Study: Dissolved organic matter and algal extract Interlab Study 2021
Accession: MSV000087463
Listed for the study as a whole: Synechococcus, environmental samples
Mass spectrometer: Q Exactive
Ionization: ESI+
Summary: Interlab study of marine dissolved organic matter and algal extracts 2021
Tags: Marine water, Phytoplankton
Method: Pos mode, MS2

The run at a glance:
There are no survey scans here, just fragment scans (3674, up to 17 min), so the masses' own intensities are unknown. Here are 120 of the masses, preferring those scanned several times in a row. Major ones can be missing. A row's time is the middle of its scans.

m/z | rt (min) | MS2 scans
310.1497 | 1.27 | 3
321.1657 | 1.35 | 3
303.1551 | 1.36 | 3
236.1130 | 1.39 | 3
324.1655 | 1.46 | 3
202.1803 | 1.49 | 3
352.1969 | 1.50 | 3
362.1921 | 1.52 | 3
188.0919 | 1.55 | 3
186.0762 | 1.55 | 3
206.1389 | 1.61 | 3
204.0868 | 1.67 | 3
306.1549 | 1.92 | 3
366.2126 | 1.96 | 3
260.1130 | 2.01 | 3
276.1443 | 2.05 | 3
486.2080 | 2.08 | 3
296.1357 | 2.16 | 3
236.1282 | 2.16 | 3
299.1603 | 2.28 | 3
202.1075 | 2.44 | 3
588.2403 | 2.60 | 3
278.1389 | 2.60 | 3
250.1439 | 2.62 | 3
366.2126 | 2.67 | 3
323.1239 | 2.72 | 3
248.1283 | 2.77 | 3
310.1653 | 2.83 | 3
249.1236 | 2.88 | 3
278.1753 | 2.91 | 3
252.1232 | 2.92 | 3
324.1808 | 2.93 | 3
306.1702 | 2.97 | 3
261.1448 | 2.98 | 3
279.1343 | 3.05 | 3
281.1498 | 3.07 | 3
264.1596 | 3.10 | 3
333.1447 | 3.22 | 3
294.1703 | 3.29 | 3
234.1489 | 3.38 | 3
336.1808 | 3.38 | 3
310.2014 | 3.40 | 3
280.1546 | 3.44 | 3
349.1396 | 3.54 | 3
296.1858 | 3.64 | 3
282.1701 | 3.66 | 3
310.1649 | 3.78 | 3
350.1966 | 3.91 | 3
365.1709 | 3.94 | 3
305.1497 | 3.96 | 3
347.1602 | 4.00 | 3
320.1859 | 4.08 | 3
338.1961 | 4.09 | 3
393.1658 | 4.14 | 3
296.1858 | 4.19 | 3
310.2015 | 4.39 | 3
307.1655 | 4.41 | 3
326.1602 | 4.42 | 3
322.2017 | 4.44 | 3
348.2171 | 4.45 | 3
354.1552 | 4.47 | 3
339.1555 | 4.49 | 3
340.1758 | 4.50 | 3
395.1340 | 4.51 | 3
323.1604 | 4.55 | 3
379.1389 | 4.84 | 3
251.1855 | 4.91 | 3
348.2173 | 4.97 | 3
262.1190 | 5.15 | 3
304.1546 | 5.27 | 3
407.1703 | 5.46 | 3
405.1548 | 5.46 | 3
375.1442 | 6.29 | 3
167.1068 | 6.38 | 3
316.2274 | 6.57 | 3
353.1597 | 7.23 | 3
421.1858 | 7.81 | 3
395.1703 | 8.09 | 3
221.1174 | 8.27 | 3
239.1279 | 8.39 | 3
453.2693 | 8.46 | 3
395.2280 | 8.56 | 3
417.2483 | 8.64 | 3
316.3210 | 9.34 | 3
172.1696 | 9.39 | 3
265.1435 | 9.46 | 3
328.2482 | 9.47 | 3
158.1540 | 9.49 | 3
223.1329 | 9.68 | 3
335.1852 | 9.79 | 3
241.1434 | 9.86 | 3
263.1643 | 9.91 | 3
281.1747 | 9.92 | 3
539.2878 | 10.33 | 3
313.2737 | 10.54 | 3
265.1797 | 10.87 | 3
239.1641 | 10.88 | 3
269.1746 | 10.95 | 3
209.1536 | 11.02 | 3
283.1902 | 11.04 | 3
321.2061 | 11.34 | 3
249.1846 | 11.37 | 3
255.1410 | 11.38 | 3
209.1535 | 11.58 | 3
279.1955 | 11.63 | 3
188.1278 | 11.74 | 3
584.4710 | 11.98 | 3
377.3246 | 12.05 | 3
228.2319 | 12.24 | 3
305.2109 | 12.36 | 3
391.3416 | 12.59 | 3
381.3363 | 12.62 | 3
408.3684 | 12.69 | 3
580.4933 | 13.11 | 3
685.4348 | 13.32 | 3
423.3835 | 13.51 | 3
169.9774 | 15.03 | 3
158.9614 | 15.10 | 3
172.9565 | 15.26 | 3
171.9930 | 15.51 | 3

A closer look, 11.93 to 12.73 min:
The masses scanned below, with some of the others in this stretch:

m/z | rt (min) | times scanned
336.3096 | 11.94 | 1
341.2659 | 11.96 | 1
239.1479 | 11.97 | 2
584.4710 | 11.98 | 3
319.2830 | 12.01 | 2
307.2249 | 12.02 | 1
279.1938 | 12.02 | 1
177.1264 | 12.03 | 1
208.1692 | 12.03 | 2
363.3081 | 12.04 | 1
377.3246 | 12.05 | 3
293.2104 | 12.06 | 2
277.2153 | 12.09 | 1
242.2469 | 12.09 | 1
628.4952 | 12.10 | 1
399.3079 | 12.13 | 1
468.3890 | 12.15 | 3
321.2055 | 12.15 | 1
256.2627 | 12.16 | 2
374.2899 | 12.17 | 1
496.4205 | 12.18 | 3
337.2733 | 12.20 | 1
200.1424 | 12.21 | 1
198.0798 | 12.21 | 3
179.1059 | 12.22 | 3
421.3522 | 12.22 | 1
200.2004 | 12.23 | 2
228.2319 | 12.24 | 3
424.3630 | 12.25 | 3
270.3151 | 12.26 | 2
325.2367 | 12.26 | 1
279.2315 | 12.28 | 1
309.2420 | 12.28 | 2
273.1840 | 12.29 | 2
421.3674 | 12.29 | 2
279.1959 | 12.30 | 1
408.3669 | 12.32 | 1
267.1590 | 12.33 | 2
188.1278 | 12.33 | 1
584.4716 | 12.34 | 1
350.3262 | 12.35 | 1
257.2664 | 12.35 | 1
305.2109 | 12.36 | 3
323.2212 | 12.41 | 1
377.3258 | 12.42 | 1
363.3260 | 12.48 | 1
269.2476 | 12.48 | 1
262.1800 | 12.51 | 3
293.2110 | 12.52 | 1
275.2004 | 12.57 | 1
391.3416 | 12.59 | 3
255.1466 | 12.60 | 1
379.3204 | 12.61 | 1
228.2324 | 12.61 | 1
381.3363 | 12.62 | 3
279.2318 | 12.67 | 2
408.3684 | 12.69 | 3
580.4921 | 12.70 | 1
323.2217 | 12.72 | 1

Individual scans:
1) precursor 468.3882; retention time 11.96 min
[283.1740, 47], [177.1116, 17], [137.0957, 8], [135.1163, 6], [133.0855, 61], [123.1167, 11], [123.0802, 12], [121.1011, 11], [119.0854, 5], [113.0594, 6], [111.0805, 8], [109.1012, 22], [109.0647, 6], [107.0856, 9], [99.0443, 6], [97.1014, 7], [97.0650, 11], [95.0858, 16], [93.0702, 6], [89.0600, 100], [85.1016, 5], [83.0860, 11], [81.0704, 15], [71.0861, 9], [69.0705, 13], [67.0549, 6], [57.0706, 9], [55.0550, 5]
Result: Small ions: 109.1012 C8H13+, 95.0858 C7H11+, 89.0600 C4H9O2+, 81.0704 C6H9+, 69.0705 C5H9+. No formula scored well. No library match.

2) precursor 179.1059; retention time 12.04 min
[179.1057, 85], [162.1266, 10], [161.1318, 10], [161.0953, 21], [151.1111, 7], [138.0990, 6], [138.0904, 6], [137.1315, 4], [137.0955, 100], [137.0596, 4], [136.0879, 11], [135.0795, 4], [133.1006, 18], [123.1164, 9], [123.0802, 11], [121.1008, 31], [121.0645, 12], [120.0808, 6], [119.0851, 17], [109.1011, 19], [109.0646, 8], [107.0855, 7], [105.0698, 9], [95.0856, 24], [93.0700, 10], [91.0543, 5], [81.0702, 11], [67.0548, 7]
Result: Precursor loses H2O to 161.0953, C2H2O to 137.0955, C2H4O2 to 119.0851. Ion C11H15O2+, likely [M+H]+ of C11H14O2; structure open. Confidence 0.82. Likely class: Organooxygen compounds.
Candidates for C11H14O2 [M+H]+, with the chance of each: 0.16 3-acetyl-2,4,4-trimethylcyclohexa-2,5-dien-1-one, CC(=O)C1=C(C)C(=O)C=CC1(C)C; 0.10 2,6-dimethyl-6-(2-oxopropyl)cyclohexa-2,4-dien-1-one, CC(=O)CC1(C)C=CC=C(C)C1=O; 0.07 5-acetyl-4,6,6-trimethylcyclohexa-2,4-dien-1-one, CC(=O)C1=C(C)C=CC(=O)C1(C)C; 0.67 not listed

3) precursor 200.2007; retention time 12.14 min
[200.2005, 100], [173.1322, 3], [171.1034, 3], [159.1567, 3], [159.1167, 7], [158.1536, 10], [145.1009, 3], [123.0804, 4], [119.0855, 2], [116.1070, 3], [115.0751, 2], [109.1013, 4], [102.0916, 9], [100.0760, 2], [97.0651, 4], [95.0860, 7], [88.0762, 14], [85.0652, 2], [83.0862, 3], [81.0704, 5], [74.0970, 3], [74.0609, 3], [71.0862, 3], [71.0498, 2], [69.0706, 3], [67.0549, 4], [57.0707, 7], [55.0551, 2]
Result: Precursor loses C3H6 to 158.1536. Ion C12H26NO+, likely [M+H]+ of C12H25NO; structure open. Confidence 0.78.

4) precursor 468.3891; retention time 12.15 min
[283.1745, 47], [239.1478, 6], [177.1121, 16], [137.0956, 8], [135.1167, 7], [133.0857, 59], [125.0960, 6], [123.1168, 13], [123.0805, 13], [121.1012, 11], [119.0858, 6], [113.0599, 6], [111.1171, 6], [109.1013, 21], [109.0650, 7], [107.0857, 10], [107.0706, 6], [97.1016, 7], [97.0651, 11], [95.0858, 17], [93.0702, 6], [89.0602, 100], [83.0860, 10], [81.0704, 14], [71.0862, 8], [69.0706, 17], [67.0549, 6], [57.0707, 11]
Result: Small ions: 109.1013 C8H13+, 95.0858 C7H11+, 89.0602 C4H9O2+, 81.0704 C6H9+, 69.0706 C5H9+. No formula scored well. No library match.

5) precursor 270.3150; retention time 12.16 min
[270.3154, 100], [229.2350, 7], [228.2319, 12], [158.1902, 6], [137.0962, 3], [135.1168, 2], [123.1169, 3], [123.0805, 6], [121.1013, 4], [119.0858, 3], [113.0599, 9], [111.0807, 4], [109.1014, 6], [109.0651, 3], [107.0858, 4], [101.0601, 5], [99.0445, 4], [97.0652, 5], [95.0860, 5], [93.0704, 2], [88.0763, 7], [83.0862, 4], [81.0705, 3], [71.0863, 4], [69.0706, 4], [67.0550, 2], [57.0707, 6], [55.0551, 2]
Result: Small ions: 71.0863 C5H11+, 69.0706 C5H9+, 67.0550 C5H7+. No formula scored well. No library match.

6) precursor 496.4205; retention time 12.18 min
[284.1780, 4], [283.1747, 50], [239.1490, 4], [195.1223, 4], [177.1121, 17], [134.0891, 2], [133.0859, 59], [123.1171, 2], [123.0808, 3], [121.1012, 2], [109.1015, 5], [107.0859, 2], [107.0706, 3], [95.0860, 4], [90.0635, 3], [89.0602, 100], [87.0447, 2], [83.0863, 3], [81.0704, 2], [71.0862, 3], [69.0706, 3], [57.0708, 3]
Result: Ion formula probably C26H58NO7+. Confidence 0.67.
Candidates for C26H54O7 [M+NH4]+, with the chance of each: 0.41 3,6,9,12,15,18-Hexaoxadotriacontan-1-ol, CCCCCCCCCCCCCCOCCOCCOCCOCCOCCOCCO; 0.59 not listed

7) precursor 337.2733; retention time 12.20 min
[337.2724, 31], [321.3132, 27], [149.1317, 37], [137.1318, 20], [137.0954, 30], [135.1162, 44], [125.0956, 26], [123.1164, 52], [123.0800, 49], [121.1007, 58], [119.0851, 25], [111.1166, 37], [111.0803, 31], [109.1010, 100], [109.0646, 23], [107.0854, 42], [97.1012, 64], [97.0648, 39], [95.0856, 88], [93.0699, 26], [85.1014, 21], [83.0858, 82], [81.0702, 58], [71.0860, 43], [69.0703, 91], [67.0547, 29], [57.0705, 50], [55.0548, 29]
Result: The ion is C21H37O3+. Confidence 0.99.

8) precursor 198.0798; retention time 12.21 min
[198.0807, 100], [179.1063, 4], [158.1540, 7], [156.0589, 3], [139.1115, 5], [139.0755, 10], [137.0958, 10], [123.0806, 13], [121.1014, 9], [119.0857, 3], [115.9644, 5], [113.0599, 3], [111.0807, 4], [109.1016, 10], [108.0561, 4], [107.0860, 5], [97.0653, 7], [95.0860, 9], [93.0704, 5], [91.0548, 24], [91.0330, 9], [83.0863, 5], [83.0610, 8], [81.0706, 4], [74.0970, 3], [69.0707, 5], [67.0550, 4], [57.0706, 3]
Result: Small ions: 109.1016 C8H13+, 95.0860 C7H11+, 93.0704 C7H9+, 91.0548 C7H7+, 83.0610 C4H7N2+. No formula scored well. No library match.

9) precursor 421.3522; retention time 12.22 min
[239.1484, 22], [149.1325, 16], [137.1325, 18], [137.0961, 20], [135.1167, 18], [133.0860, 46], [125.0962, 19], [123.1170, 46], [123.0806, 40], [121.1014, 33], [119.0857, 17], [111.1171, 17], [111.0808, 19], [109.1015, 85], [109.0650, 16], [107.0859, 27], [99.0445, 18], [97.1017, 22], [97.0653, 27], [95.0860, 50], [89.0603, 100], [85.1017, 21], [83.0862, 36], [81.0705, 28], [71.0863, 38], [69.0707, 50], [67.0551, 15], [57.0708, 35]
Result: Small ions: 123.1170 C9H15+, 109.1015 C8H13+, 95.0860 C7H11+, 89.0603 C4H9O2+, 69.0707 C5H9+. Candidate ion formulas, none certain: C23H49O6+ 0.71. Top candidate: [M+H]+ of C23H48O6. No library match.

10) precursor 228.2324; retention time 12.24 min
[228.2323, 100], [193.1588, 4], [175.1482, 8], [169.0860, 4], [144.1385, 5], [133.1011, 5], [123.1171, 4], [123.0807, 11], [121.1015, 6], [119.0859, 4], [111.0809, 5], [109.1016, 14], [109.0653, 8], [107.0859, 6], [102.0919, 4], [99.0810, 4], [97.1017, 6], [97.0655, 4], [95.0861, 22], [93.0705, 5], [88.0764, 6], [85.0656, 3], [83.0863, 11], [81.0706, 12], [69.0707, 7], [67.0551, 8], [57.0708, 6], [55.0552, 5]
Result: Ion formula probably C14H30NO+. Confidence 0.85.
Candidates for C14H29NO [M+H]+, with the chance of each: 0.09 Tetradecanamide, CCCCCCCCCCCCCC(N)=O; 0.91 not listed

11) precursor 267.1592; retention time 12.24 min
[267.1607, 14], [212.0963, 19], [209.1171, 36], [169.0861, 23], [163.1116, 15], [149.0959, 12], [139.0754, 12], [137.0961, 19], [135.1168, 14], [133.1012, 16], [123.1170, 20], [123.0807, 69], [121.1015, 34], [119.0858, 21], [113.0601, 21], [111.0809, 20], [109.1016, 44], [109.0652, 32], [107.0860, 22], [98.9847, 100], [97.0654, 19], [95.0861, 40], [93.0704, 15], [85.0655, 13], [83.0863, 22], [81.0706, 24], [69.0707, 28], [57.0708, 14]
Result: Precursor loses C5H8O4 to 135.1168. The ion is C15H23O4+. Confidence 0.99.

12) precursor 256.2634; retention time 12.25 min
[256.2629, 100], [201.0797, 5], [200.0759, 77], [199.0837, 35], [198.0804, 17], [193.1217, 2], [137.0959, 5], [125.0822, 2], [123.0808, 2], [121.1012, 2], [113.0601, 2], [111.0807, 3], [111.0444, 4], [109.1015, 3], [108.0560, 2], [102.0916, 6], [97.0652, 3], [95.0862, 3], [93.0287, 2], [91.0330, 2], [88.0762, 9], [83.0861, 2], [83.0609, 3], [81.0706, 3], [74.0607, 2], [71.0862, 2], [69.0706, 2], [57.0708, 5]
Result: The ion is C16H34NO+. This scan alone may not settle the call.

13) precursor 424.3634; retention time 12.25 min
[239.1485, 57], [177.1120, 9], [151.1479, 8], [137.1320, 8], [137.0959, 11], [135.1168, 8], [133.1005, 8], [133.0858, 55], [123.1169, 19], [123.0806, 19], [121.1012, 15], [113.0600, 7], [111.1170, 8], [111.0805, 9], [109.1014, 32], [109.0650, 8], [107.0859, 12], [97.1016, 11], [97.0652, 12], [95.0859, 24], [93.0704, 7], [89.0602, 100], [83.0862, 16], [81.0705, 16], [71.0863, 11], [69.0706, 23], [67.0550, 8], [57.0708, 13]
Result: Likely Laureth-5, CCCCCCCCCCCCOCCOCCOCCOCCOCCO or a close isomer (C22H46O6, [M+NH4]+). Confidence 0.72. Likely class: Organooxygen compounds.
Candidates for C22H46O6 [M+NH4]+, with the chance of each: 0.18 Laureth-5, CCCCCCCCCCCCOCCOCCOCCOCCOCCO; 0.08 CCCCCCCCCCC(C)OCCOCCOCCOCCOCCO; 0.05 CCCCCCCCCC(CC)OCCOCCOCCOCCOCCO; 0.69 not listed

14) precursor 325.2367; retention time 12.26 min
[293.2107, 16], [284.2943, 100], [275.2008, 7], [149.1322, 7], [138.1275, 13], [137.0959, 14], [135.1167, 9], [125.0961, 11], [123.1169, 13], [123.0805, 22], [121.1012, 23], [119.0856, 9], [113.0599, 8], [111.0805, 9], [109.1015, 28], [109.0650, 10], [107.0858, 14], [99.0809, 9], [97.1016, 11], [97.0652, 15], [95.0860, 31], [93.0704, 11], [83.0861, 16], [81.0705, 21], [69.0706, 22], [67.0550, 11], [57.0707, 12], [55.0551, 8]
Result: Precursor loses CH4O to 293.2107. Ion formula probably C19H33O4+. Confidence 0.63.

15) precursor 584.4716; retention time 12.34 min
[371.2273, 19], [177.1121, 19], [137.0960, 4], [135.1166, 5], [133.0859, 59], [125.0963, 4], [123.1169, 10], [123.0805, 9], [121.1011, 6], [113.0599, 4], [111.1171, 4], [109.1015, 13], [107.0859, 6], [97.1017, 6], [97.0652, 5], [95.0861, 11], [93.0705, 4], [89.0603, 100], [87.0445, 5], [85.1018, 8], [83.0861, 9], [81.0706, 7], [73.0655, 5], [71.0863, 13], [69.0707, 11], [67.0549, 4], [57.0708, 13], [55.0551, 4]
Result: Ion C30H66NO9+, likely [M+NH4]+ of C30H62O9; structure open. Confidence 0.91. Likely class: Organooxygen compounds.
Candidates for C30H62O9 [M+NH4]+, with the chance of each: 0.62 CCCCCCCCCCCCCCOCCOCCOCCOCCOCCOCCOCCOCCO; 0.38 not listed

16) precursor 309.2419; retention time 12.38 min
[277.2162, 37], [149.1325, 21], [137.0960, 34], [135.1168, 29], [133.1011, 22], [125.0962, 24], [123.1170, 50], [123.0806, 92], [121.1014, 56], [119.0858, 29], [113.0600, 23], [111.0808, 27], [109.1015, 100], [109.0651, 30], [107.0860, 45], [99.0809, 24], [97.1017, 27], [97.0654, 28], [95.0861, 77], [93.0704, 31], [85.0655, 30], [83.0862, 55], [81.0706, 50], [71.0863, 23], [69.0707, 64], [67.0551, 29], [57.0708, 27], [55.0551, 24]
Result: The ion is C19H33O3+. Confidence 1.00.

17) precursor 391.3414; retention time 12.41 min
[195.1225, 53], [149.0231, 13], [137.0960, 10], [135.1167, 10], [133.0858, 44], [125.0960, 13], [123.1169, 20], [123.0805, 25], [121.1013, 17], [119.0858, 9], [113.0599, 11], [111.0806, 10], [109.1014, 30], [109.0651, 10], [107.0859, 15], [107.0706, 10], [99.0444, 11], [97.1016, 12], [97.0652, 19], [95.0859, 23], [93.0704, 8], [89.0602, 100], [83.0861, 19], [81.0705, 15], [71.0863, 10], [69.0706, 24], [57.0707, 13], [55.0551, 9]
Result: Ion C22H47O5+, likely [M+H]+ of C22H46O5; structure open. Confidence 0.96.
Candidates for C22H46O5 [M+H]+, with the chance of each: 0.27 2-[2-[2-(2-tetradecoxyethoxy)ethoxy]ethoxy]ethanol, CCCCCCCCCCCCCCOCCOCCOCCOCCO; 0.73 not listed

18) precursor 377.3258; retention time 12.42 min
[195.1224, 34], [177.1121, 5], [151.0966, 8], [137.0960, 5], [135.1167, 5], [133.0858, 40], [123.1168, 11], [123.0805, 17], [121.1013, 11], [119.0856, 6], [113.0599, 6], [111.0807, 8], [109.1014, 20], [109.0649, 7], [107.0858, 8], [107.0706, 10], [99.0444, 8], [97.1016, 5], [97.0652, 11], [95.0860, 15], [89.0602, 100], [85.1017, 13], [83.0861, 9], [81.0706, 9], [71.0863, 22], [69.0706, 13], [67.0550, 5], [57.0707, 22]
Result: Ion C21H45O5+, likely [M+H]+ of C21H44O5; structure open. Confidence 0.93. Likely class: Organooxygen compounds.
Candidates for C21H44O5 [M+H]+, with the chance of each: 0.17 2-[2-[2-(2-tridecoxyethoxy)ethoxy]ethoxy]ethanol, CCCCCCCCCCCCCOCCOCCOCCOCCO; 0.83 not listed

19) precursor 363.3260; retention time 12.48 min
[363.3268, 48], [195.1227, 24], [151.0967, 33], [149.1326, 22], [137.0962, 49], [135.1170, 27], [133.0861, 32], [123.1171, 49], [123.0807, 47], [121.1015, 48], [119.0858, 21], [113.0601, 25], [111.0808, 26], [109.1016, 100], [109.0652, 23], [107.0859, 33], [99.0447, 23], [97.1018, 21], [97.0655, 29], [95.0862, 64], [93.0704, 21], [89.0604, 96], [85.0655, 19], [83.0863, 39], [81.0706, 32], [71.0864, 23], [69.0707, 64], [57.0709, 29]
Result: The ion is C24H43O2+. This ion alone may not settle the call. Confidence 0.90.

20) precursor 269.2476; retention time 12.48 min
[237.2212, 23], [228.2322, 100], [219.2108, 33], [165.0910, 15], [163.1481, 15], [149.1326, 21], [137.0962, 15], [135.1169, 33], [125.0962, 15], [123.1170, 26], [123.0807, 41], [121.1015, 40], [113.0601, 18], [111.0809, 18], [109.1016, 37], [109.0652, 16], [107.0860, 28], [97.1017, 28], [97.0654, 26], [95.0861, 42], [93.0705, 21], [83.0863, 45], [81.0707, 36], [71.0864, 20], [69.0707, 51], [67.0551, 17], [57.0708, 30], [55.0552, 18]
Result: Precursor loses CH4O to 237.2212. The ion is C17H33O2+. Confidence 0.99.

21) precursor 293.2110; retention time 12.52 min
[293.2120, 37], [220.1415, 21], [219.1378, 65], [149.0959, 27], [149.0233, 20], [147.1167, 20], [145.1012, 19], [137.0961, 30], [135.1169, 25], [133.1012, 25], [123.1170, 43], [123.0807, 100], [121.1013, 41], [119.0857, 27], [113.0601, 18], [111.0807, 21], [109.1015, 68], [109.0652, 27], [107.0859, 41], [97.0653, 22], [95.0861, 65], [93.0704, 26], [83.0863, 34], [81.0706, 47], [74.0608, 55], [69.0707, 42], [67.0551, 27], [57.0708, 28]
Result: Ion formula probably C18H29O3+. Confidence 0.80.

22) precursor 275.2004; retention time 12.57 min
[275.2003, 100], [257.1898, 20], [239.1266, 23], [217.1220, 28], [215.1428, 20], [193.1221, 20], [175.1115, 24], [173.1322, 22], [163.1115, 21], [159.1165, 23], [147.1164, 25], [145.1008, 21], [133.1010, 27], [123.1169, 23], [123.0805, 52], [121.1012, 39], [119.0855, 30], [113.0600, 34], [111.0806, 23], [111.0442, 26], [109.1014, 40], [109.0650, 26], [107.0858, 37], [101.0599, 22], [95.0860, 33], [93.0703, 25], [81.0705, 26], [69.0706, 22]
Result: The ion is C18H27O2+. Confidence 1.00.

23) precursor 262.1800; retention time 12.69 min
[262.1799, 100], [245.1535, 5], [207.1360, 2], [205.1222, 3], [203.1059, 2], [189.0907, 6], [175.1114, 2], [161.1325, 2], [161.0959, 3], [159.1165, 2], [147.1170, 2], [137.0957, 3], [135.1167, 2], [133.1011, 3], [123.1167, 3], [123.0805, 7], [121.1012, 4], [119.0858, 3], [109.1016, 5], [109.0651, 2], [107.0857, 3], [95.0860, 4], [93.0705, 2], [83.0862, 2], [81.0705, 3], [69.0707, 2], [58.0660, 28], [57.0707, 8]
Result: The ion is C16H24NO2+. Confidence 0.95.

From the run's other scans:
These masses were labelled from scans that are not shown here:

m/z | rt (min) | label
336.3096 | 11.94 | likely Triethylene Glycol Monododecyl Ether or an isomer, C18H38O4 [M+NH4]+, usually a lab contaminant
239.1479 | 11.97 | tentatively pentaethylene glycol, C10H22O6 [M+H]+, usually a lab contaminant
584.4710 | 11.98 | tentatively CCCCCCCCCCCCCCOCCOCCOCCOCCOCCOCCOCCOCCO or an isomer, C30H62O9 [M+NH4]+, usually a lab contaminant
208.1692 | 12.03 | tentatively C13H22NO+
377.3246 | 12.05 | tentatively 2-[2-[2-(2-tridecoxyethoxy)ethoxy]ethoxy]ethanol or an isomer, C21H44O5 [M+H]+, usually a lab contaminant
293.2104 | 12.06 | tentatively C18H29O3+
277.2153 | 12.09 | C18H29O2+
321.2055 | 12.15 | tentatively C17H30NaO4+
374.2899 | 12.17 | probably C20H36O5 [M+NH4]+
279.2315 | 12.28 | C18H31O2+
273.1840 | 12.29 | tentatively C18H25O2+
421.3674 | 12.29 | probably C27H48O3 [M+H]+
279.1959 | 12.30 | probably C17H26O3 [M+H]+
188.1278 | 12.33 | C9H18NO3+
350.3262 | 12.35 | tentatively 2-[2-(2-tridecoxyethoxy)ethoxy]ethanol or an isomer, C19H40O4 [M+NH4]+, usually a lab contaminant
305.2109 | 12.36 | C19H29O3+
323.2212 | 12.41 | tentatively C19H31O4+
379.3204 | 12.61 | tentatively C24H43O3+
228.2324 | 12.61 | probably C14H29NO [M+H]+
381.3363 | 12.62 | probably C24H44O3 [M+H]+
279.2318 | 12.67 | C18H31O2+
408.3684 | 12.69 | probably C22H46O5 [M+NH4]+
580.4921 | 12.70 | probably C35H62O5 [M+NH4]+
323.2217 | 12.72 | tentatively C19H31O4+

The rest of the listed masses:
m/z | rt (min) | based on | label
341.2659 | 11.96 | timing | probably [M+Na]+ of the molecule that gives 336.3096 (likely Triethylene Glycol Monododecyl Ether or an isomer), usually a lab contaminant
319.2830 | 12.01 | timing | probably [M+H]+ of the molecule that gives 336.3096 (likely Triethylene Glycol Monododecyl Ether or an isomer), usually a lab contaminant
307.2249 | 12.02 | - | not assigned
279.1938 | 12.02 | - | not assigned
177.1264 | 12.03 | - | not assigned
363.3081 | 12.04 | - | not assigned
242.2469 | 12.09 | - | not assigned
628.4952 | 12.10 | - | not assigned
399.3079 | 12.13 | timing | probably [M+Na]+ of the molecule that gives 377.3246 (C21H44O5), usually a lab contaminant
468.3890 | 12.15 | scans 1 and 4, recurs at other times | not assigned (perhaps background, or a peak's tail)
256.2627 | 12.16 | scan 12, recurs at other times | probably C16H34NO+ (perhaps background, or a peak's tail)
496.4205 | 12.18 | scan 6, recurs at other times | tentatively C26H58NO7+ (perhaps background, or a peak's tail)
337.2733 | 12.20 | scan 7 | C21H37O3+
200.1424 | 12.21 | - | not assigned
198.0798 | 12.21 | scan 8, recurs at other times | not assigned (perhaps background, or a peak's tail)
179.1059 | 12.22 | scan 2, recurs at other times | probably C11H14O2 [M+H]+ (perhaps background, or a peak's tail)
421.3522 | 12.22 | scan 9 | not assigned
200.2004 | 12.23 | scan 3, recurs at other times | probably C12H25NO [M+H]+ (perhaps background, or a peak's tail)
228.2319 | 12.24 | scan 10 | tentatively C14H30NO+
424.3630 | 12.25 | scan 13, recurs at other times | likely Laureth-5 or an isomer, C22H46O6 [M+NH4]+, usually a lab contaminant (perhaps background, or a peak's tail)
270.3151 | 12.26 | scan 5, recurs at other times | not assigned (perhaps background, or a peak's tail)
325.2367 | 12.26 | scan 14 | tentatively C19H33O4+
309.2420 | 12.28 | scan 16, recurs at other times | C19H33O3+ (perhaps background, or a peak's tail)
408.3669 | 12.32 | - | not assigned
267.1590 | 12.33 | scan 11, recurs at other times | C15H23O4+ (perhaps background, or a peak's tail)
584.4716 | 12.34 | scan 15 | probably C30H62O9 [M+NH4]+
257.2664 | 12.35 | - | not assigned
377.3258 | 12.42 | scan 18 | probably C21H44O5 [M+H]+
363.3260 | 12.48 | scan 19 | probably C24H43O2+
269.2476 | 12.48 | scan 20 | C17H33O2+
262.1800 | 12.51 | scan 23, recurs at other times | C16H24NO2+ (perhaps background, or a peak's tail)
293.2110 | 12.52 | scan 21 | tentatively C18H29O3+
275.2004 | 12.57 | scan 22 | C18H27O2+
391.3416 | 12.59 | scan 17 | probably C22H46O5 [M+H]+
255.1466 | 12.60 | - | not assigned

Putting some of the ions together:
- At 11.94 min, 3 masses probably come from one molecule, likely Triethylene Glycol Monododecyl Ether or an isomer (C18H38O4), usually a lab contaminant: 336.3096 [M+NH4]+, 319.2830 [M+H]+ and 341.2659 [M+Na]+.
- At 12.05 min, 2 masses probably come from one molecule, tentatively 2-[2-[2-(2-tridecoxyethoxy)ethoxy]ethoxy]ethanol or an isomer (C21H44O5), usually a lab contaminant: 377.3246 [M+H]+ and 399.3079 [M+Na]+.